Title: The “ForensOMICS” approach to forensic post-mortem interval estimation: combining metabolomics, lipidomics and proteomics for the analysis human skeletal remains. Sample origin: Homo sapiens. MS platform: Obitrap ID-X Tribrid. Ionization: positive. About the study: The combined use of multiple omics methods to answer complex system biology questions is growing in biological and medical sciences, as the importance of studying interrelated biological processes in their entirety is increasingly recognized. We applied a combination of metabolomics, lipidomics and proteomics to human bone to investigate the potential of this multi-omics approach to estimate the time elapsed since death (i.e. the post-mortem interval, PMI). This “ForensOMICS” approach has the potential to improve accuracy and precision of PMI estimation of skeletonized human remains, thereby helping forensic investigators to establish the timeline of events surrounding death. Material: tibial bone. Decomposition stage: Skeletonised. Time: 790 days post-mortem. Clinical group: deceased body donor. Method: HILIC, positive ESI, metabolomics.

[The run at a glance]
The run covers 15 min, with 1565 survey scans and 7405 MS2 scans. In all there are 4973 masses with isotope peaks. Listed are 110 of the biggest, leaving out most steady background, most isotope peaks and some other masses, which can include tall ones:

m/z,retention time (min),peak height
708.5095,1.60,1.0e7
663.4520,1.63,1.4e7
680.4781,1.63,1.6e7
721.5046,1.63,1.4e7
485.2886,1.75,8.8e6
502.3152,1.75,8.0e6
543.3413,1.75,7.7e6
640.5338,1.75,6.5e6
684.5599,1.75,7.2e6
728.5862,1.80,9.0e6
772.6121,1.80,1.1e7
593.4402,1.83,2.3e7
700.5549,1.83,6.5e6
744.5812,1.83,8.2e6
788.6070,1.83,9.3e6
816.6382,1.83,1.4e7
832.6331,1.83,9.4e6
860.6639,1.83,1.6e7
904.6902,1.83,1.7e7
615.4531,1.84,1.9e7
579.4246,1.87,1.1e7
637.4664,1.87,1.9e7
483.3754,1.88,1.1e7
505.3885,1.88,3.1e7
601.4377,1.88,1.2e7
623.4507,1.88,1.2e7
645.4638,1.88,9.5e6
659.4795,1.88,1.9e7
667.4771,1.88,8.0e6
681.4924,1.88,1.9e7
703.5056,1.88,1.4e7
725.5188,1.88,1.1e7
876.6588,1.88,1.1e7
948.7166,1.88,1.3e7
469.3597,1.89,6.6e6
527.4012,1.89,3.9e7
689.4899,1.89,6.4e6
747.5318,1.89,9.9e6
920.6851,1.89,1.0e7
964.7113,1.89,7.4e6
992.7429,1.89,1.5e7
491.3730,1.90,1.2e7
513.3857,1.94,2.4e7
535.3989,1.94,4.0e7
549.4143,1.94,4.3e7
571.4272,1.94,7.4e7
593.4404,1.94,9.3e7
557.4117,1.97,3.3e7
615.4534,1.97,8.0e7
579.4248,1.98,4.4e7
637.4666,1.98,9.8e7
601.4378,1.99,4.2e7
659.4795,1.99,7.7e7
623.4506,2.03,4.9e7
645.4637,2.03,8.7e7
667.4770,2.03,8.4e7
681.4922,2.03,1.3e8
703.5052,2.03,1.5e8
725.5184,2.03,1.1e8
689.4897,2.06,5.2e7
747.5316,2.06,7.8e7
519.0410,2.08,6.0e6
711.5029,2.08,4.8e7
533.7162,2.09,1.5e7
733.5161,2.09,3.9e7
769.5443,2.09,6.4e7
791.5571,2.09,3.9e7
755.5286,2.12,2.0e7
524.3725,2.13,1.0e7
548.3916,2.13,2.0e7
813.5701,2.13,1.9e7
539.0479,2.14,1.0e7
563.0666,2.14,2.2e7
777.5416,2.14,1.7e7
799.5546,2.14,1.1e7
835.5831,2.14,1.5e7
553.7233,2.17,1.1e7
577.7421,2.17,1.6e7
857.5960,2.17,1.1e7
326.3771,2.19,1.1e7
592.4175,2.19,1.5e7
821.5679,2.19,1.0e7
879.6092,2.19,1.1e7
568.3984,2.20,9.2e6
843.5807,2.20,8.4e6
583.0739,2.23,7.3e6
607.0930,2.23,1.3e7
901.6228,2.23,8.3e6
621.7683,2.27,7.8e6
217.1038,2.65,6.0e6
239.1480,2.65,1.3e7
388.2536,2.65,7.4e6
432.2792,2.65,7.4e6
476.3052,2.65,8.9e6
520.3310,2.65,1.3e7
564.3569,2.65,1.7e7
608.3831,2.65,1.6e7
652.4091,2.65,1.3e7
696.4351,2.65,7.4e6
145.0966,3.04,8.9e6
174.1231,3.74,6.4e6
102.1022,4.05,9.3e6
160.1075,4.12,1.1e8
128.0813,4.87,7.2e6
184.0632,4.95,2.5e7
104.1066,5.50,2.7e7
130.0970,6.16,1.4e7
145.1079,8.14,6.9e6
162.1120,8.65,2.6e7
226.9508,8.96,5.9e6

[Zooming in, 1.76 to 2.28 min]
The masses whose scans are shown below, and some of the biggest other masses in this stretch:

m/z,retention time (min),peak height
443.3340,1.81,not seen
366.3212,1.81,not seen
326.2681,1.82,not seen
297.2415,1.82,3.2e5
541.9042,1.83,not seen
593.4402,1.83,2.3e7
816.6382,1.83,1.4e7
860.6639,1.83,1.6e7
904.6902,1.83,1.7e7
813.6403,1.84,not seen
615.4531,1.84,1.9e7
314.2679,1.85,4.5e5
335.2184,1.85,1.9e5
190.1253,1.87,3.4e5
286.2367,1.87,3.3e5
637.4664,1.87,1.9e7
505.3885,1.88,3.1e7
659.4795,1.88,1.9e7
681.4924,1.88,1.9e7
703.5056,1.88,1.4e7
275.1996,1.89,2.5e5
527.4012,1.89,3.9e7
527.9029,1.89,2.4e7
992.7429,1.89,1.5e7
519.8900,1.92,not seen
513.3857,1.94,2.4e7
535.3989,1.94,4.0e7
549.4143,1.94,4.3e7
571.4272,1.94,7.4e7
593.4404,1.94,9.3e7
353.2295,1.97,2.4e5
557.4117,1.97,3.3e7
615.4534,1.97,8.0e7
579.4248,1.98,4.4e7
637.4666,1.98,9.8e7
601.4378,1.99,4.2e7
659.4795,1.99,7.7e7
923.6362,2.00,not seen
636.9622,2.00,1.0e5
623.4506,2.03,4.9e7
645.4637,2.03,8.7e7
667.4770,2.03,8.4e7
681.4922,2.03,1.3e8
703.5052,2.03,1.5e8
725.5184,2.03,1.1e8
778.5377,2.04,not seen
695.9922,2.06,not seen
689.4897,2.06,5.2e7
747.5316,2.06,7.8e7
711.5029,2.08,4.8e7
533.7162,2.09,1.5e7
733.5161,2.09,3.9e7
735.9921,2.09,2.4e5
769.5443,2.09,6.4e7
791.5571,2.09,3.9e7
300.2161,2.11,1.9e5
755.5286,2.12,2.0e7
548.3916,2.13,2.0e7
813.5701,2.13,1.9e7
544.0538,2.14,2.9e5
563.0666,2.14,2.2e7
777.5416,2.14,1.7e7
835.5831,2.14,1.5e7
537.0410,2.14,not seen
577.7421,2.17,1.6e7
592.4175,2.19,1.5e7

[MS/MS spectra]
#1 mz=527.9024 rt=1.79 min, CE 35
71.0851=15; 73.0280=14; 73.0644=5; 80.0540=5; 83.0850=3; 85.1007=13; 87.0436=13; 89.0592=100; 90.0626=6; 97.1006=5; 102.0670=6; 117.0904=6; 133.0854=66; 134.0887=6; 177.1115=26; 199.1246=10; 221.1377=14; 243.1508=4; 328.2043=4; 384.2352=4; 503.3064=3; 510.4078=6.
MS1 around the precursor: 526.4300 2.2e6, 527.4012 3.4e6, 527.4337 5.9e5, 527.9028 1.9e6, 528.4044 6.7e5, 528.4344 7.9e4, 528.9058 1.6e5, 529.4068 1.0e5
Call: Not annotated. The spectrum may be mixed.

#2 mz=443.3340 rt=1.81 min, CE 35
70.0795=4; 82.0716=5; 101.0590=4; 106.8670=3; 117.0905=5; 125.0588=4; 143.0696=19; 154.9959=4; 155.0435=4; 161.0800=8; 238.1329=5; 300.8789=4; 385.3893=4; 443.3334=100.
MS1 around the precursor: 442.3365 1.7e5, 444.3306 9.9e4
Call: Candidate ion formulas, none certain: C25H47O6+, score 0.09.

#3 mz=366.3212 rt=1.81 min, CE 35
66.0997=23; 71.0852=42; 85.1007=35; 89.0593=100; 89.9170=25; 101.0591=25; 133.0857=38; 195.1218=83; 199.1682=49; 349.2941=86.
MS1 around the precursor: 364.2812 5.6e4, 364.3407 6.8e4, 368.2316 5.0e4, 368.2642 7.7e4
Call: C19H44NO5+; most likely C19H40O5 as [M+NH4]+. No structure assigned. Likely class: Organooxygen compounds.
Annotated peaks:
- 71.0852: C5H11+
- 85.1007: C6H13+
- 101.0591: C5H9O2+
- 195.1218: C8H19O5+
- 199.1682: C12H23O2+

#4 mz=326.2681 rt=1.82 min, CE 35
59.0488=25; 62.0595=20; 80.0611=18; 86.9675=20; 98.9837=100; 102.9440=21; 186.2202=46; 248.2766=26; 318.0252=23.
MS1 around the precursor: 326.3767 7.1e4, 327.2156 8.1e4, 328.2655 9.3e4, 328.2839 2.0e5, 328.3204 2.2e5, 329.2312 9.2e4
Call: Ion formula C19H36NO3+; adduct and structure open. This scan alone may not settle the call.

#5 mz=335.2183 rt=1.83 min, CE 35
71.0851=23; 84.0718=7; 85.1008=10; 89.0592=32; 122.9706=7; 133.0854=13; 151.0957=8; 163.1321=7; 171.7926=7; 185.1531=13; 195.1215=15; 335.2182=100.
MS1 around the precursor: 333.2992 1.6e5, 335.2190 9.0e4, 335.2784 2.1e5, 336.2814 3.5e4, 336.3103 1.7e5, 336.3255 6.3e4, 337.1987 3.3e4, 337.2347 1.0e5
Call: Ion formula probably C18H32NaO4+. This scan alone may not settle the call. The spectrum may be mixed.
Annotated peaks:
- 71.0851: C5H11+
- 85.1008: C6H13+
- 151.0957: C6H15O4+
- 163.1321: C8H19O3+
- 185.1531: C11H21O2+
- 335.2182: C18H32NaO4+ (precursor)

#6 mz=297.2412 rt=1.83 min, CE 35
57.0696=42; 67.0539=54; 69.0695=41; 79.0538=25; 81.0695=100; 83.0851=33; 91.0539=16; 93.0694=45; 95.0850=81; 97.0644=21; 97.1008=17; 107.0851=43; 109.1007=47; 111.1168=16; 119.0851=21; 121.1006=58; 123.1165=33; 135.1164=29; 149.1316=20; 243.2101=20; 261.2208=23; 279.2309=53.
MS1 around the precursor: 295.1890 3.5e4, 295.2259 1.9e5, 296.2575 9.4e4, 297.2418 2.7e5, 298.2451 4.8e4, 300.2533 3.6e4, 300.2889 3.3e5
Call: A weak lead: FA 18:1;O2, C18H34O4, [M+H-H2O]+.
Annotated peaks:
- 57.0696: C4H9+
- 67.0539: C5H7+
- 69.0695: C5H9+
- 79.0538: C6H7+
- 81.0695: C6H9+
- 83.0851: C6H11+
- 91.0539: C7H7+
- 93.0694: C7H9+
- 95.0850: C7H11+
- 97.0644: C6H9O+
- 97.1008: C7H13+
- 107.0851: C8H11+
- 109.1007: C8H13+
- 111.1168: C8H15+
- 119.0851: C9H11+
- 121.1006: C9H13+
- 123.1165: C9H15+
- 135.1164: C10H15+
- 149.1316: C11H17+
- 243.2101: C18H27+ (loss of 3 H2O)
- 261.2208: C18H29O+ (loss of 2 H2O)
- 279.2309: C18H31O2+ (loss of H2O)

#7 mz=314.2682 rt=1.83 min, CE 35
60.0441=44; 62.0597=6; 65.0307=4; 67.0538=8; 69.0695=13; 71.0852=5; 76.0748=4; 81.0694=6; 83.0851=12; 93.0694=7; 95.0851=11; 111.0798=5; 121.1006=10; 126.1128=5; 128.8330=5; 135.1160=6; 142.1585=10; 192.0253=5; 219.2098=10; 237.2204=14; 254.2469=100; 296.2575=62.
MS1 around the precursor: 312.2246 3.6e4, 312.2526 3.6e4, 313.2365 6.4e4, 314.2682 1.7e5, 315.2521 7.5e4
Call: C18H36NO3+; most likely C18H35NO3 as [M+H]+. No structure assigned. Likely class: Fatty Acyls.
Annotated peaks:
- 60.0441: C2H6NO+
- 62.0597: C2H8NO+
- 67.0538: C5H7+
- 69.0695: C5H9+
- 71.0852: C5H11+
- 76.0748: C3H10NO+
- 81.0694: C6H9+
- 83.0851: C6H11+
- 93.0694: C7H9+
- 95.0851: C7H11+
- 111.0798: C7H11O+
- 121.1006: C9H13+
- 135.1160: C10H15+
- 142.1585: C9H20N+
- 219.2098: C16H27+
- 237.2204: C16H29O+ (loss of C2H7NO2)
- 254.2469: C16H32NO+ (loss of C2H4O2)
- 296.2575: C18H34NO2+ (loss of H2O)

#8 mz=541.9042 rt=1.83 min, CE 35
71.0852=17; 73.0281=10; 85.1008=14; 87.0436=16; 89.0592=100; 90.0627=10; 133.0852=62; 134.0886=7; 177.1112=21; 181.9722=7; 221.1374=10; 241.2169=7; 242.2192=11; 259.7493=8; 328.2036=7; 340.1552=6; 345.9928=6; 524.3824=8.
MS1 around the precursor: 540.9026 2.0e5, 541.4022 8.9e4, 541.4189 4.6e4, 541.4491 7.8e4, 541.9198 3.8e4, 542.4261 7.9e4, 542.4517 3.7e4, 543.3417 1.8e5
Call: Unknown.

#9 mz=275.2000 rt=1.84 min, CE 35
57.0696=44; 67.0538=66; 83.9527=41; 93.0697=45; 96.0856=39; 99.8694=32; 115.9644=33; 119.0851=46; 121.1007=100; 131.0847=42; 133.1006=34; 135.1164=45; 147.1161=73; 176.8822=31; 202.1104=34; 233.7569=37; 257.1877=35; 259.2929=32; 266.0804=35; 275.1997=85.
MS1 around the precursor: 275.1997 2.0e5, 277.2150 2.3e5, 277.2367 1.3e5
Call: Ion formula probably C18H27O2+.
Annotated peaks:
- 57.0696: C4H9+
- 67.0538: C5H7+
- 93.0697: C7H9+
- 119.0851: C9H11+
- 121.1007: C9H13+
- 131.0847: C10H11+
- 133.1006: C10H13+
- 135.1164: C10H15+
- 147.1161: C11H15+
- 275.1997: C18H27O2+ (precursor)

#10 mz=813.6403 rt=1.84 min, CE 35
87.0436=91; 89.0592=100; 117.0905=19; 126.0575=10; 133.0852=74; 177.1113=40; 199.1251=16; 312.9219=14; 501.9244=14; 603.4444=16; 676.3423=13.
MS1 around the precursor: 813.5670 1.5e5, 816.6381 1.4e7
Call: Unassigned.

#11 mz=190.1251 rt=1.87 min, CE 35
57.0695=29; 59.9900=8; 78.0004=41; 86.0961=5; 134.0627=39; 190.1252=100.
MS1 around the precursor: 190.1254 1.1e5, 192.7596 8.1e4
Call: C9H20NOS+; most likely C9H19NOS as [M+H]+. No structure assigned.
Annotated peaks:
- 57.0695: C4H9+
- 59.9900: CH2NS+
- 78.0004: CH4NOS+
- 86.0961: C5H12N+
- 134.0627: C5H12NOS+ (loss of C4H8)
- 190.1252: C9H20NOS+ (precursor)

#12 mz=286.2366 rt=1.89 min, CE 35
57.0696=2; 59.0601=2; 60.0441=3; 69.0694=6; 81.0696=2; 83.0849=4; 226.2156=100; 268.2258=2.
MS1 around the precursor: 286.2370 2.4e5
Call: C16H32NO3+; most likely C16H31NO3 as [M+H]+. No structure assigned.
Ranked candidates for C16H31NO3 [M+H]+:
- 12% 14-acetamidotetradecanoic acid, CC(=O)NCCCCCCCCCCCCCC(=O)O
- 88% other
Annotated peaks:
- 69.0694: C5H9+
- 226.2156: C14H28NO+ (loss of C2H4O2)

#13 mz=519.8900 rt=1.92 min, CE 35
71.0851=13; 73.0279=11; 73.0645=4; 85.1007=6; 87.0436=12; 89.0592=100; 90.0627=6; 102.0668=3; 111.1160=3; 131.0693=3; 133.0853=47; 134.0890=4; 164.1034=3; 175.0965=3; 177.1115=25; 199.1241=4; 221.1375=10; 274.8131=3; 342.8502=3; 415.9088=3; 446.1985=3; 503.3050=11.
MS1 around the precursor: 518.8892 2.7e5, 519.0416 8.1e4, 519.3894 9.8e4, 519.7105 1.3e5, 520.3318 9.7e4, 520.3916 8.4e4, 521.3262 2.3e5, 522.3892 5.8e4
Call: No annotation.

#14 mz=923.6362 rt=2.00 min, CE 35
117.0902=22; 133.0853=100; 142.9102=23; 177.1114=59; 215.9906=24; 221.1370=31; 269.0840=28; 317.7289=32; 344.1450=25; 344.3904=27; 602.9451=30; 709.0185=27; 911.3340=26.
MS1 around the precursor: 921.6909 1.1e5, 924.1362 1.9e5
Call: Reads as multiply charged ion. Another ion of the same compound would help confirm this.

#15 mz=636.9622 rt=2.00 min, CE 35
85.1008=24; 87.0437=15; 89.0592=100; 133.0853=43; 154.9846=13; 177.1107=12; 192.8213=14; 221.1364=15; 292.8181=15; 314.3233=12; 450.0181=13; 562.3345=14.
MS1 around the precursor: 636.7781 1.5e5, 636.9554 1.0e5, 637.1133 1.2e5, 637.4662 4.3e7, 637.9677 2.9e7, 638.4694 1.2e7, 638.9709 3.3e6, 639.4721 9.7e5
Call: Not annotated.

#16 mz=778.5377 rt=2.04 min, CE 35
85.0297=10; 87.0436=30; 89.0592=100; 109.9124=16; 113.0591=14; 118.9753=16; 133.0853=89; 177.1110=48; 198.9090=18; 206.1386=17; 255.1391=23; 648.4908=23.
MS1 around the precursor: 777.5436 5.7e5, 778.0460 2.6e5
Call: Unknown.

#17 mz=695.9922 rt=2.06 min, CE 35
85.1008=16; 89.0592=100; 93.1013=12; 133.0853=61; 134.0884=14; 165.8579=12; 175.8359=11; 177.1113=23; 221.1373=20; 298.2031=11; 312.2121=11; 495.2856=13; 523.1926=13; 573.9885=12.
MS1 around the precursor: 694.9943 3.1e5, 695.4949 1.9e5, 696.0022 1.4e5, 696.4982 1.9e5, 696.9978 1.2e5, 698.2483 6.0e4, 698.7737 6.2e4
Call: Not annotated.

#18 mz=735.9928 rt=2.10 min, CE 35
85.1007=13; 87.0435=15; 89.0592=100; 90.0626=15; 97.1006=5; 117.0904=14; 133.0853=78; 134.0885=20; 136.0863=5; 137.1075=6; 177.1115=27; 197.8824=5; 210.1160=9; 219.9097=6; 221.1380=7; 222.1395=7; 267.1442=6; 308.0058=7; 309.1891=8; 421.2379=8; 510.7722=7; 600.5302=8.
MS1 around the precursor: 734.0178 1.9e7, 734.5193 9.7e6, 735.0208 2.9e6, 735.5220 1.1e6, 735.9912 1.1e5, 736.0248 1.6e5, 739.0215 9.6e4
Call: Not annotated. The spectrum may be mixed.

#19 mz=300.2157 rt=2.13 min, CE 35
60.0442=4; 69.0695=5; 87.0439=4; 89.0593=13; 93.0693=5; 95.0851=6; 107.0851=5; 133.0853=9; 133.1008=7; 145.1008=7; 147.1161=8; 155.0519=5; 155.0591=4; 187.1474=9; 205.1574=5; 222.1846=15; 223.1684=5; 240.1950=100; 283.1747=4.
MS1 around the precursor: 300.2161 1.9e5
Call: Ion formula C16H30NO4+; adduct and structure open.
Annotated peaks:
- 60.0442: C2H6NO+
- 69.0695: C5H9+
- 87.0439: C4H7O2+
- 93.0693: C7H9+
- 95.0851: C7H11+
- 107.0851: C8H11+
- 133.1008: C10H13+
- 145.1008: C11H13+
- 147.1161: C11H15+
- 187.1474: C14H19+
- 205.1574: C14H21O+
- 222.1846: C14H24NO+ (loss of C2H6O3)
- 223.1684: C14H23O2+ (loss of C2H7NO2)
- 240.1950: C14H26NO2+ (loss of C2H4O2)

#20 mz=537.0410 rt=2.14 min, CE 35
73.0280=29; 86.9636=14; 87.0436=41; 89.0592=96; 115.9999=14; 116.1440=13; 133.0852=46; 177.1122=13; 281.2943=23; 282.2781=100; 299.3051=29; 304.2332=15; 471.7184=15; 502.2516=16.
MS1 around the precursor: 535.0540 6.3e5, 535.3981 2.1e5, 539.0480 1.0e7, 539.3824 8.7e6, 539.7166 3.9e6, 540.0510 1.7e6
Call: Unassigned.

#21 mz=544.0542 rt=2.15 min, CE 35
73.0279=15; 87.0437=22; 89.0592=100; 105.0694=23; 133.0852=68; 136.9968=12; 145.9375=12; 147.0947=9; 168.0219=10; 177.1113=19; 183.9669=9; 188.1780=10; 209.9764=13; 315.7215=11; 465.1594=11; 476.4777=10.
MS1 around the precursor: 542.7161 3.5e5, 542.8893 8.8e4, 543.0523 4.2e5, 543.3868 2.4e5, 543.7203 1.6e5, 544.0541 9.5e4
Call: Unassigned. The spectrum may be mixed.

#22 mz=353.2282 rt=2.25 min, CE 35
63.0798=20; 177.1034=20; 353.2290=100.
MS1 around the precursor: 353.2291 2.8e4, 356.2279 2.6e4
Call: Ion formula probably C18H34NaO5+. This scan alone may not settle the call.

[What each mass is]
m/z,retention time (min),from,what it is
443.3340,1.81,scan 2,not assigned
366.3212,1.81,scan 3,"probably C19H40O5 [M+NH4]+ (not in the survey scan, so doubtful)"
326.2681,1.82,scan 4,"probably C19H36NO3+ (not in the survey scan, so doubtful)"
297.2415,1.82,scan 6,"tentatively FA 18:1;O2, C18H34O4 [M+H-H2O]+"
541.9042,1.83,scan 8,not assigned
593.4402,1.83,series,"likely a PEG-type polymer or detergent, in a series with steps of C2H4O"
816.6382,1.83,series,"likely a PEG-type polymer or detergent, in a series with steps of C2H4O"
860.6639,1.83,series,"likely a PEG-type polymer or detergent, in a series with steps of C2H4O"
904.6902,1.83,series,"likely a PEG-type polymer or detergent, in a series with steps of C2H4O"
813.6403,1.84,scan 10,not assigned
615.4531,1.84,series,"likely a PEG-type polymer or detergent, in a series with steps of C2H4O"
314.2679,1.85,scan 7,probably C18H35NO3 [M+H]+
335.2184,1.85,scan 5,tentatively C18H32NaO4+ (the spectrum may be mixed)
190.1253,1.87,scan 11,probably C9H19NOS [M+H]+
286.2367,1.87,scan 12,probably C16H31NO3 [M+H]+
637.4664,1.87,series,"likely a PEG-type polymer or detergent, in a series with steps of C2H4O"
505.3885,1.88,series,"likely a PEG-type polymer or detergent, in a series with steps of C2H4O"
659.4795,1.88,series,"likely a PEG-type polymer or detergent, in a series with steps of C2H4O"
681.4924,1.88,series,"likely a PEG-type polymer or detergent, in a series with steps of C2H4O"
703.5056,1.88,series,"likely a PEG-type polymer or detergent, in a series with steps of C2H4O"
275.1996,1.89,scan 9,tentatively C18H27O2+
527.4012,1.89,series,"likely a PEG-type polymer or detergent, in a series with steps of C2H4O"
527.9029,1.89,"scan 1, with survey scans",probably an isotope peak of 527.4012
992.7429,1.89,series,"likely a PEG-type polymer or detergent, in a series with steps of C2H4O"
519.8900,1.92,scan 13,not assigned
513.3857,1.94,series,"likely a PEG-type polymer or detergent, in a series with steps of C2H4O"
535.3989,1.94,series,"likely a PEG-type polymer or detergent, in a series with steps of C2H4O"
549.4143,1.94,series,"likely a PEG-type polymer or detergent, in a series with steps of C2H4O"
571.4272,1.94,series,"likely a PEG-type polymer or detergent, in a series with steps of C2H4O"
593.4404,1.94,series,"likely a PEG-type polymer or detergent, in a series with steps of C2H4O"
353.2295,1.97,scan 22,tentatively C18H34NaO5+
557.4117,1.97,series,"likely a PEG-type polymer or detergent, in a series with steps of C2H4O"
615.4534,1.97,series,"likely a PEG-type polymer or detergent, in a series with steps of C2H4O"
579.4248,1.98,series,"likely a PEG-type polymer or detergent, in a series with steps of C2H4O"
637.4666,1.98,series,"likely a PEG-type polymer or detergent, in a series with steps of C2H4O"
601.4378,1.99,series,"likely a PEG-type polymer or detergent, in a series with steps of C2H4O"
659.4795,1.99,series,"likely a PEG-type polymer or detergent, in a series with steps of C2H4O"
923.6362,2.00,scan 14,"probably a multiply charged ion (not in the survey scan, so doubtful)"
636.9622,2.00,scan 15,not assigned
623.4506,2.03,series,"likely a PEG-type polymer or detergent, in a series with steps of C2H4O"
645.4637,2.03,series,"likely a PEG-type polymer or detergent, in a series with steps of C2H4O"
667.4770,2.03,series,"likely a PEG-type polymer or detergent, in a series with steps of C2H4O"
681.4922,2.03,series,"likely a PEG-type polymer or detergent, in a series with steps of C2H4O"
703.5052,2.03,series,"likely a PEG-type polymer or detergent, in a series with steps of C2H4O"
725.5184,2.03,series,"likely a PEG-type polymer or detergent, in a series with steps of C2H4O"
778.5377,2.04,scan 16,not assigned
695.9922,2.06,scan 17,not assigned
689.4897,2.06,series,"likely a PEG-type polymer or detergent, in a series with steps of C2H4O"
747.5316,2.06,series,"likely a PEG-type polymer or detergent, in a series with steps of C2H4O"
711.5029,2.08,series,"likely a PEG-type polymer or detergent, in a series with steps of C2H4O"
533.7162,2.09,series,"likely a PEG-type polymer or detergent, in a series with steps of C2H4O"
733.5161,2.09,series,"likely a PEG-type polymer or detergent, in a series with steps of C2H4O"
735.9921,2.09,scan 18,not assigned
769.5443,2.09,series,"likely a PEG-type polymer or detergent, in a series with steps of C2H4O"
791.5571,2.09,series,"likely a PEG-type polymer or detergent, in a series with steps of C2H4O"
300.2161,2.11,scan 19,C16H30NO4+
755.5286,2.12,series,"likely a PEG-type polymer or detergent, in a series with steps of C2H4O"
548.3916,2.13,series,"likely a PEG-type polymer or detergent, in a series with steps of C2H4O"
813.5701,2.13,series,"likely a PEG-type polymer or detergent, in a series with steps of C2H4O"
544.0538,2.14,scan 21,not assigned
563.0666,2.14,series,"likely a PEG-type polymer or detergent, in a series with steps of C2H4O"
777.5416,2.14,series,"likely a PEG-type polymer or detergent, in a series with steps of C2H4O"
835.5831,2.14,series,"likely a PEG-type polymer or detergent, in a series with steps of C2H4O"
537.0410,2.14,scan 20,not assigned
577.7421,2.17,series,"likely a PEG-type polymer or detergent, in a series with steps of C2H4O"
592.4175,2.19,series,"likely a PEG-type polymer or detergent, in a series with steps of C2H4O"